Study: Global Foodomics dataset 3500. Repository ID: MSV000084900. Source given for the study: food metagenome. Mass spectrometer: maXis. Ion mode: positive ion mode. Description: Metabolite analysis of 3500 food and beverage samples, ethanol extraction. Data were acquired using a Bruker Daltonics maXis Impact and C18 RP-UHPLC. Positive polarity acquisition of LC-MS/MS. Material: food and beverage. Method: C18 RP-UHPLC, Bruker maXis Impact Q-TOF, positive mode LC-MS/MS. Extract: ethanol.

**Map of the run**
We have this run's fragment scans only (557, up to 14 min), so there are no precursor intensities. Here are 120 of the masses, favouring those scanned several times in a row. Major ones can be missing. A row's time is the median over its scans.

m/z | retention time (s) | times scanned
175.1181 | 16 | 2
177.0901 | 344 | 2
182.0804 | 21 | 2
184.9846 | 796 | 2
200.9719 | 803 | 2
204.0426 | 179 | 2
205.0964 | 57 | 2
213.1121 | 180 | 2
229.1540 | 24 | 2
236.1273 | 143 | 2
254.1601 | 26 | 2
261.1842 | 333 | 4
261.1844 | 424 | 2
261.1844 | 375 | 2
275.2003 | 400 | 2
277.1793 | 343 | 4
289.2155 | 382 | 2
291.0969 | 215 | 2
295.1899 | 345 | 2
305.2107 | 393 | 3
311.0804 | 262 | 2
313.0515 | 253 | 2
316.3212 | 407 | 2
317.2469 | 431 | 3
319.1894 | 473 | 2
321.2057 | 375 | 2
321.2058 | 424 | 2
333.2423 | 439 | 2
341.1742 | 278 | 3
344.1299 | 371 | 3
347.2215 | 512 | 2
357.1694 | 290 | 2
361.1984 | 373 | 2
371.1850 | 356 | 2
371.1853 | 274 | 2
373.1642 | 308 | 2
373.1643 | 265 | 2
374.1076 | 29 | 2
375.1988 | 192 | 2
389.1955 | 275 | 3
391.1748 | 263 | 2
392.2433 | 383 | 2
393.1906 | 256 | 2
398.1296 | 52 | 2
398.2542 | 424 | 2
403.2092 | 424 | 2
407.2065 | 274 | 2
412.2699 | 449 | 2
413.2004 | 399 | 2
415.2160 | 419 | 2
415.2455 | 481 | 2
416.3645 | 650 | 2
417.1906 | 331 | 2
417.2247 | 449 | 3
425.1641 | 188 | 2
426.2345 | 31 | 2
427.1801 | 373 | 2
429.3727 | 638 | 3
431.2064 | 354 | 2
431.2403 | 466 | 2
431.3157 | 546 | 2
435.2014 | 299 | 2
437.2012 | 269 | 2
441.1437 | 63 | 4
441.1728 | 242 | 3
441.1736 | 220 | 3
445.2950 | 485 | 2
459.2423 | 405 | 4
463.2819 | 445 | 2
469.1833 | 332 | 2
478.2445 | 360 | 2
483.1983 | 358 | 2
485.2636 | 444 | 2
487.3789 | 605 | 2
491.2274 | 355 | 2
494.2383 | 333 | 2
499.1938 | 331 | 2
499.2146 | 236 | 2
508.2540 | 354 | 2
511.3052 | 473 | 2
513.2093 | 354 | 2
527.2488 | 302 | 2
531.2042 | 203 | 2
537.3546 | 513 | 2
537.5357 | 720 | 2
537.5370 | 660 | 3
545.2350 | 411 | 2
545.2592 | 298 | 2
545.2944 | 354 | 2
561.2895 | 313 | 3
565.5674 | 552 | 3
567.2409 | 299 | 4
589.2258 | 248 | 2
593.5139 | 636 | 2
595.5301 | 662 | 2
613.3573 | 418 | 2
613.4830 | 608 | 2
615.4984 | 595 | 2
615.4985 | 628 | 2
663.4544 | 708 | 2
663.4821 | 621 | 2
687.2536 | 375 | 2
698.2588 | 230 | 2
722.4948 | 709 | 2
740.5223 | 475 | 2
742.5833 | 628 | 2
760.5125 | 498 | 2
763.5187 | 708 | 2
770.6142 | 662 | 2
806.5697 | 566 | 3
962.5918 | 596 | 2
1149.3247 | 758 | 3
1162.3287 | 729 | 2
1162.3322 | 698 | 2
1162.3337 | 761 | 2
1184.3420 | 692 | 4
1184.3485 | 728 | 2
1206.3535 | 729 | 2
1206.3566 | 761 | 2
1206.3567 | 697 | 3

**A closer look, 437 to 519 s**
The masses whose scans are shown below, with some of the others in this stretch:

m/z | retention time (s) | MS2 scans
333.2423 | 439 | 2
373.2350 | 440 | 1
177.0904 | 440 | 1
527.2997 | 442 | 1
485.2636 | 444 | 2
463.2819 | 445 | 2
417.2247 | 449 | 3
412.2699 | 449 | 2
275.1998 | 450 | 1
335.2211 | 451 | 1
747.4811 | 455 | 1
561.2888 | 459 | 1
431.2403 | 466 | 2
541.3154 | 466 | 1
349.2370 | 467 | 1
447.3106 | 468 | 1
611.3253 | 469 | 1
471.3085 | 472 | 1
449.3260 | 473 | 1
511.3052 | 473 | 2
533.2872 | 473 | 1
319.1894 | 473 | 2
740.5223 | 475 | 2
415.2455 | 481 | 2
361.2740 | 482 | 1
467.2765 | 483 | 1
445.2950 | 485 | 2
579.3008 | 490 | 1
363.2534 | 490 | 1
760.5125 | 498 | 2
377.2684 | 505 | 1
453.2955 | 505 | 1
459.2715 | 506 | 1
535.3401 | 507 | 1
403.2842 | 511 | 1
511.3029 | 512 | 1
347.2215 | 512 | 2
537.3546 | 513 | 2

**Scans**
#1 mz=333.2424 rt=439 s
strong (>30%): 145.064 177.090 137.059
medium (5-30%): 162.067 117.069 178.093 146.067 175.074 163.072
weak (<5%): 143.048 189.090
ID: Level 2: 10-Gingerol | C21H34O4 | [M+H-H2O]+ | CCCCCCCCCC(O)CC(=O)CCc1ccc(O)c(OC)c1 Chain isomers are possible.
Annotated peaks: 117.069 C9H9+; 145.064 C10H9O+; 177.090 C11H13O2+

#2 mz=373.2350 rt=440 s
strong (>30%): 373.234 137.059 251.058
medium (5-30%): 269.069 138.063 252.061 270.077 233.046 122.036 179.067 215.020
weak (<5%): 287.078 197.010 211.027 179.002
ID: Likely 10-Gingerol, CCCCCCCCCC(O)CC(=O)CCc1ccc(O)c(OC)c1 or a close isomer (C21H34O4, [M+Na]+).

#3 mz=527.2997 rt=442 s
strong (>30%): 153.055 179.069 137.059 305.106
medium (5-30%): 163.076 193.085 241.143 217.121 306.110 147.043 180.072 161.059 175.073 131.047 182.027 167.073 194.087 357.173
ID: Composition C31H43O7+; not identified further.
Annotated peaks: 147.043 C9H7O2+; 153.055 C8H9O3+; 161.059 C10H9O2+; 163.076 C10H11O2+; 175.073 C11H11O2+; 179.069 C10H11O3+; 193.085 C11H13O3+; 217.121 C14H17O2+; 241.143 C13H21O4+

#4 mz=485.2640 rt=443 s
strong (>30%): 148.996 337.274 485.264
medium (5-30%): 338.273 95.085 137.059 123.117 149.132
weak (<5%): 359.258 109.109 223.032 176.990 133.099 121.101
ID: Tentatively CCCCCC=CCC=CCCCCCCCC(=O)OCC(O)COP(=O)(O)OCC or a related isomer (C23H43O7P, [M+Na]+). Class: Glycerophospholipids.
Possible structures for C23H43O7P [M+Na]+ (probability): CCCCCC=CCC=CCCCCCCCC(=O)OCC(O)COP(=O)(O)OCC 35%; CCCCCC=CCC=CCCCCCCCC(=O)OCC(O)COP(=O)(OC)OC (in silico) 7%; none of these 58%
Annotated peaks: 95.085 C7H11+; 121.101 C9H13+; 123.117 C9H15+; 148.996 C2H7NaO4P+; 149.132 C11H17+; 223.032 C5H13NaO6P+; 337.274 C21H37O3+; 485.264 C23H43NaO7P+ precursor

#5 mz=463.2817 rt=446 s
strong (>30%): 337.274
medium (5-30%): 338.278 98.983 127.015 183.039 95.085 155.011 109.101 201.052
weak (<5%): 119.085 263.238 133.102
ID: Elutes with scan 4, and the two masses fit one molecule, C23H43O7P, as [M+Na]+ there and [M+H]+ here. Tentatively CCCCCC=CCC=CCCCCCCCC(=O)OCC(O)COP(=O)(O)OCC or a related isomer (C23H43O7P, [M+H]+). Class: Glycerophospholipids.
Possible structures for C23H43O7P [M+H]+ (probability): CCCCCC=CCC=CCCCCCCCC(=O)OCC(O)COP(=O)(O)OCC 41%; CCCCCC=CCC=CCCCCCCCC(=O)OC(CO)COP(=O)(O)OCC (in silico) 5%; none of these 54%
Annotated peaks: 95.085 C7H11+; 98.983 H4O4P+; 109.101 C8H13+; 119.085 C9H11+; 127.015 C2H8O4P+; 133.102 C10H13+; 201.052 C5H14O6P+; 337.274 C21H37O3+

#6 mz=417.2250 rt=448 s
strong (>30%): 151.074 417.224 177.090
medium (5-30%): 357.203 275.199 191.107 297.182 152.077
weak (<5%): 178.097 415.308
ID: Likely CCCCCC(CC(CCc1ccc(OC)c(OC)c1)OC(C)=O)OC(C)=O or a close isomer (C22H34O6, [M+Na]+).
Annotated peaks: 151.074 C9H11O2+; 177.090 C11H13O2+; 191.107 C12H15O2+; 417.224 C22H34NaO6+ precursor

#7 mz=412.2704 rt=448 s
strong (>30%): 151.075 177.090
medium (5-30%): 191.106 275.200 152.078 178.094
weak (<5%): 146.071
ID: Appears at about the same time as scan 6, and the two masses fit one molecule, C22H34O6, as [M+Na]+ there and [M+NH4]+ here. Likely CCCCCC(CC(CCc1ccc(OC)c(OC)c1)OC(C)=O)OC(C)=O or a close isomer (C22H34O6, [M+NH4]+). Class: Fatty Acyls.
Annotated peaks: 151.075 C9H11O2+; 177.090 C11H13O2+; 191.106 C12H15O2+; 275.200 C18H27O2+

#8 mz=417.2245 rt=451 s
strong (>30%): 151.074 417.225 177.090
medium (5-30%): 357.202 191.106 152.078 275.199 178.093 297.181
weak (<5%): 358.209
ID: Likely CCCCCC(CC(CCc1ccc(OC)c(OC)c1)OC(C)=O)OC(C)=O or a close isomer (C22H34O6, [M+Na]+).
Annotated peaks: 151.074 C9H11O2+; 177.090 C11H13O2+; 191.106 C12H15O2+; 275.199 C18H27O2+; 357.202 C20H30NaO4+ loss of C2H4O2; 417.225 C22H34NaO6+ precursor

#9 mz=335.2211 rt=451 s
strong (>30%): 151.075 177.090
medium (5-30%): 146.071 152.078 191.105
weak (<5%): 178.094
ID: Composition C20H31O4+; not identified further.
Annotated peaks: 151.075 C9H11O2+; 177.090 C11H13O2+; 191.105 C12H15O2+

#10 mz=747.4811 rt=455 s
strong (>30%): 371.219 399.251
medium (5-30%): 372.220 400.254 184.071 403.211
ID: Tentative formulas, best first: C39H72O11P+, score 0.11. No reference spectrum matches.

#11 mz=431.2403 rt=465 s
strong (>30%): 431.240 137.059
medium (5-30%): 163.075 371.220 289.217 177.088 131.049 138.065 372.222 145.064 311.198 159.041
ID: Likely CCCCCCCC(CC(CCc1ccc(O)c(OC)c1)OC(C)=O)OC(C)=O or a close isomer (C23H36O6, [M+Na]+).
Annotated peaks: 131.049 C9H7O+; 145.064 C10H9O+; 159.041 C8H8NaO2+; 163.075 C10H11O2+; 177.088 C9H14NaO2+; 289.217 C19H29O2+; 431.240 C23H36NaO6+ precursor

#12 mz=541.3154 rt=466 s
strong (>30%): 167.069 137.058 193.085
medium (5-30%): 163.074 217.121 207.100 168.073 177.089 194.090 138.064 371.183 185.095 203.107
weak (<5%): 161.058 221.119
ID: Composition C32H45O7+; not identified further.
Annotated peaks: 161.058 C10H9O2+; 163.074 C10H11O2+; 167.069 C9H11O3+; 177.089 C11H13O2+; 185.095 C13H13O+; 193.085 C11H13O3+; 203.107 C13H15O2+; 207.100 C12H15O3+; 217.121 C14H17O2+; 371.183 C22H27O5+

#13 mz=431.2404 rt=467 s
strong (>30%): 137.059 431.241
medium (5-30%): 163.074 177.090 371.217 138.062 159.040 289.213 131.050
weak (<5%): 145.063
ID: Likely CCCCCCCC(CC(CCc1ccc(O)c(OC)c1)OC(C)=O)OC(C)=O or a close isomer (C23H36O6, [M+Na]+).
Annotated peaks: 131.050 C9H7O+; 145.063 C10H9O+; 159.040 C8H8NaO2+; 163.074 C10H11O2+; 177.090 C11H13O2+; 371.217 C21H32NaO4+ loss of C2H4O2; 431.241 C23H36NaO6+ precursor

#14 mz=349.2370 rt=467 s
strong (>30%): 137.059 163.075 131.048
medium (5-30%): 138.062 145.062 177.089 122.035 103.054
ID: Ion formula probably C21H33O4+.
Annotated peaks: 103.054 C8H7+; 131.048 C9H7O+; 163.075 C10H11O2+; 177.089 C11H13O2+

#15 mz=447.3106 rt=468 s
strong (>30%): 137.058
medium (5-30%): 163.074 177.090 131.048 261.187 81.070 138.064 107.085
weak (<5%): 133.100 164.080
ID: Ion formula probably C27H43O5+.
Annotated peaks: 81.070 C6H9+; 107.085 C8H11+; 131.048 C9H7O+; 133.100 C10H13+; 163.074 C10H11O2+; 177.090 C11H13O2+

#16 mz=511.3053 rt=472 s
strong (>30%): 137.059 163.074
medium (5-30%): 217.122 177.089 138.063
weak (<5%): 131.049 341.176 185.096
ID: Composition C31H43O6+; not identified further.
Annotated peaks: 131.049 C9H7O+; 163.074 C10H11O2+; 177.089 C11H13O2+; 185.096 C13H13O+; 217.122 C14H17O2+

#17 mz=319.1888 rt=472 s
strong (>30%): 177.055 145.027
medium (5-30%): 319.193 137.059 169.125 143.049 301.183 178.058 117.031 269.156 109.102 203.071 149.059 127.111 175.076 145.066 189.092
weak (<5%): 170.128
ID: Likely formula C19H26O4 ([M+H]+, ion C19H27O4+).
Possible structures for C19H26O4 [M+H]+ (probability): CCCCCCCC(O)=CC(=O)C=Cc1ccc(O)c(OC)c1 44%; none of these 56%
Annotated peaks: 127.111 C8H15O+; 143.049 C10H7O+; 145.027 C9H5O2+; 149.059 C9H9O2+; 175.076 C11H11O2+; 177.055 C10H9O3+; 203.071 C12H11O3+; 319.193 C19H27O4+ precursor

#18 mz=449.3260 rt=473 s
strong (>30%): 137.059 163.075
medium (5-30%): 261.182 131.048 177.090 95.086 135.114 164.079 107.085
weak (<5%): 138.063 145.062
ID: Ion formula probably C27H45O5+.
Annotated peaks: 95.086 C7H11+; 107.085 C8H11+; 131.048 C9H7O+; 163.075 C10H11O2+; 177.090 C11H13O2+; 261.182 C17H25O2+

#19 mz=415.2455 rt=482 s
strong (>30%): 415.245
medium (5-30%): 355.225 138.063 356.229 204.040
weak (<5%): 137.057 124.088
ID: Likely formula C23H36O5 ([M+Na]+, ion C23H36NaO5+).
Possible structures for C23H36O5 [M+Na]+ (probability): CCCCCCCCCC(CC(=O)CCc1ccc(O)c(OC)c1)OC(C)=O 11%; none of these 89%

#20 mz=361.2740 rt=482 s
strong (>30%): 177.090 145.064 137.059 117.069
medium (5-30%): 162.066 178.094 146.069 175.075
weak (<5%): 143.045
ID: Composition C23H37O3+; not identified further. Class: Phenols.
Annotated peaks: 117.069 C9H9+; 145.064 C10H9O+; 175.075 C11H11O2+; 177.090 C11H13O2+

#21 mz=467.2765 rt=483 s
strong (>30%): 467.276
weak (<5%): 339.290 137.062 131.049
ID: Ion formula probably C27H40NaO5+. This ion alone may not settle the call.

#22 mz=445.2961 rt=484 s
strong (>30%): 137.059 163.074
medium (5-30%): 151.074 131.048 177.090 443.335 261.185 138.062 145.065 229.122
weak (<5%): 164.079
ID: Ion formula probably C27H41O5+.
Annotated peaks: 131.048 C9H7O+; 145.065 C10H9O+; 151.074 C9H11O2+; 163.074 C10H11O2+; 177.090 C11H13O2+; 229.122 C15H17O2+; 261.185 C17H25O2+

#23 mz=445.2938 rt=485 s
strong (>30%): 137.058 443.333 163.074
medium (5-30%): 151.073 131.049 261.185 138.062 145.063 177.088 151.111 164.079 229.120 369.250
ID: Ion formula probably C27H41O5+.
Annotated peaks: 131.049 C9H7O+; 145.063 C10H9O+; 151.073 C9H11O2+; 151.111 C10H15O+; 163.074 C10H11O2+; 229.120 C15H17O2+; 261.185 C17H25O2+

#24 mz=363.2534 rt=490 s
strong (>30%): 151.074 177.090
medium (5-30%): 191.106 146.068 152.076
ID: Composition C22H35O4+; not identified further.
Annotated peaks: 151.074 C9H11O2+; 177.090 C11H13O2+; 191.106 C12H15O2+

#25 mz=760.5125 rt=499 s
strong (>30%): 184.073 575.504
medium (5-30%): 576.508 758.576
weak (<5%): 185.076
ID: PS 34:2, C40H74NO10P, [M+H]+; phosphatidylserine by its class-specific fragments. Sum composition; the individual chains are not resolved.
Annotated peaks: 575.504 C37H67O4+

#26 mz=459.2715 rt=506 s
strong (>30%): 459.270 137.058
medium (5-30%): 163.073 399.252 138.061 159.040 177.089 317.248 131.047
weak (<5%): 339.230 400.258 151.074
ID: Likely formula C25H40O6 ([M+Na]+, ion C25H40NaO6+).
Possible structures for C25H40O6 [M+Na]+ (probability): diacetoxy-10-gingerdiol, CCCCCCCCCC(CC(CCc1ccc(O)c(OC)c1)OC(C)=O)OC(C)=O 45%; CCCCCC(CCC)C(CC(CCc1ccc(O)c(OC)c1)OC(C)=O)OC(C)=O (in silico) 3%; none of these 52%
Annotated peaks: 151.074 C9H11O2+; 159.040 C8H8NaO2+; 317.248 C21H33O2+; 459.270 C25H40NaO6+ precursor

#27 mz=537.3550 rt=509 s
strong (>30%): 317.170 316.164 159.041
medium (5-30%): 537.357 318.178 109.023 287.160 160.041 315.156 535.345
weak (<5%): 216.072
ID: Likely formula C32H50O5 ([M+Na]+, ion C32H50NaO5+).
Annotated peaks: 159.041 C8H8NaO2+; 537.357 C32H50NaO5+ precursor

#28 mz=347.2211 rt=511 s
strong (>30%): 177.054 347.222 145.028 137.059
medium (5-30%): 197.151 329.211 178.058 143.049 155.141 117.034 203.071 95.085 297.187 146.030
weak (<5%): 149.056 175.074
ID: [M+H]+ of C21H30O4, probably CCCCCCCCCC(=O)C=C(O)C=Cc1ccc(O)c(OC)c1.
Possible structures for C21H30O4 [M+H]+ (probability): CCCCCCCCCC(=O)C=C(O)C=Cc1ccc(O)c(OC)c1 75%; none of these 25%
Annotated peaks: 95.085 C7H11+; 117.034 C8H5O+; 143.049 C10H7O+; 145.028 C9H5O2+; 155.141 C10H19O+ (*C(=O)CCCCCCCCC); 175.074 C11H11O2+; 177.054 C10H9O3+; 197.151 C12H21O2+ (*C(O)=CC(=O)CCCCCCCCC); 203.071 C12H11O3+; 329.211 C21H29O3+ loss of H2O; 347.222 C21H31O4+ precursor

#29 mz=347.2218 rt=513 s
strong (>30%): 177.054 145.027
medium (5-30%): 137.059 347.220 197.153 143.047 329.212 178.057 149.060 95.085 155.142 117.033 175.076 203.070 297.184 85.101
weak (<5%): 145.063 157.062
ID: [M+H]+ of C21H30O4, probably CCCCCCCCCC(=O)C=C(O)C=Cc1ccc(O)c(OC)c1.
Possible structures for C21H30O4 [M+H]+ (probability): CCCCCCCCCC(=O)C=C(O)C=Cc1ccc(O)c(OC)c1 74%; none of these 26%
Annotated peaks: 85.101 C6H13+ (*CCCCCC); 95.085 C7H11+; 117.033 C8H5O+; 143.047 C10H7O+; 145.027 C9H5O2+; 145.063 C10H9O+; 149.060 C9H9O2+ (*C=Cc1ccc(O)c(OC)c1); 155.142 C10H19O+ (*C(=O)CCCCCCCCC); 175.076 C11H11O2+; 177.054 C10H9O3+; 197.153 C12H21O2+ (*C(O)=CC(=O)CCCCCCCCC); 203.070 C12H11O3+; 297.184 C20H25O2+; 329.212 C21H29O3+ loss of H2O; 347.220 C21H31O4+ precursor

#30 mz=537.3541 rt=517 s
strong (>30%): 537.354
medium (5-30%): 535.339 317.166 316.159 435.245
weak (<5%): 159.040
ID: Ion formula probably C32H50NaO5+. A better scan would help confirm this.

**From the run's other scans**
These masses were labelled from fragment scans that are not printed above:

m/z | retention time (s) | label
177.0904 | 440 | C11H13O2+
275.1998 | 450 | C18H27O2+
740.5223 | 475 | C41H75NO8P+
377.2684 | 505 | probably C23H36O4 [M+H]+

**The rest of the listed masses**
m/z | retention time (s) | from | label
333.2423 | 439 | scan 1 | putatively 10-Gingerol or an isomer, C21H34O4 [M+H-H2O]+
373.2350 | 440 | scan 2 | likely 10-Gingerol or an isomer, C21H34O4 [M+Na]+
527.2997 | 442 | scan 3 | C31H43O7+
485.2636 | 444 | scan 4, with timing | probably [M+Na]+ of the molecule that gives 463.2819 (tentatively CCCCCC=CCC=CCCCCCCCC(=O)OCC(O)COP(=O)(O)OCC or an isomer)
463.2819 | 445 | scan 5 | tentatively CCCCCC=CCC=CCCCCCCCC(=O)OCC(O)COP(=O)(O)OCC or an isomer, C23H43O7P [M+H]+
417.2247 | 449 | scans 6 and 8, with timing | probably [M+Na]+ of the molecule that gives 412.2699 (likely CCCCCC(CC(CCc1ccc(OC)c(OC)c1)OC(C)=O)OC(C)=O or an isomer)
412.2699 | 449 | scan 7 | likely CCCCCC(CC(CCc1ccc(OC)c(OC)c1)OC(C)=O)OC(C)=O or an isomer, C22H34O6 [M+NH4]+
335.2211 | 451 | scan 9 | C20H31O4+
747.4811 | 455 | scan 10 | not assigned
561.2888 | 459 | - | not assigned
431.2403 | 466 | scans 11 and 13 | likely CCCCCCCC(CC(CCc1ccc(O)c(OC)c1)OC(C)=O)OC(C)=O or an isomer, C23H36O6 [M+Na]+
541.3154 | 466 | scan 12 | C32H45O7+
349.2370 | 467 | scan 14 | tentatively C21H33O4+
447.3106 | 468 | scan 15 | tentatively C27H43O5+
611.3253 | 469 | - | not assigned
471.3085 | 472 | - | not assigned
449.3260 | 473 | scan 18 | tentatively C27H45O5+
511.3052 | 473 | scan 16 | C31H43O6+
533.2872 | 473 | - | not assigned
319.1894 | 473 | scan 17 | probably C19H26O4 [M+H]+
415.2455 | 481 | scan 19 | probably C23H36O5 [M+Na]+
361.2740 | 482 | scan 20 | C23H37O3+
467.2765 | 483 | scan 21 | tentatively C27H40NaO5+
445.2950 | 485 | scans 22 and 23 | tentatively C27H41O5+
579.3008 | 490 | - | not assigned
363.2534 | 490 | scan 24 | C22H35O4+
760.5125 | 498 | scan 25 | PS 34:2, C40H74NO10P [M+H]+
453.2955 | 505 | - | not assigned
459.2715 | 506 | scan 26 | probably C25H40O6 [M+Na]+
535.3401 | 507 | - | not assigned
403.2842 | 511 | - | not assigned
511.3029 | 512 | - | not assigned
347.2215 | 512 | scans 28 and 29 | likely CCCCCCCCCC(=O)C=C(O)C=Cc1ccc(O)c(OC)c1, C21H30O4 [M+H]+
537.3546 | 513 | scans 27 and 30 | probably C32H50O5 [M+Na]+

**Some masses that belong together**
- At 445 s, 2 masses probably come from one molecule, tentatively CCCCCC=CCC=CCCCCCCCC(=O)OCC(O)COP(=O)(O)OCC or an isomer (C23H43O7P): 463.2819 [M+H]+ and 485.2636 [M+Na]+.
- At 449 s, 2 masses probably come from one molecule, likely CCCCCC(CC(CCc1ccc(OC)c(OC)c1)OC(C)=O)OC(C)=O or an isomer (C22H34O6): 412.2699 [M+NH4]+ and 417.2247 [M+Na]+.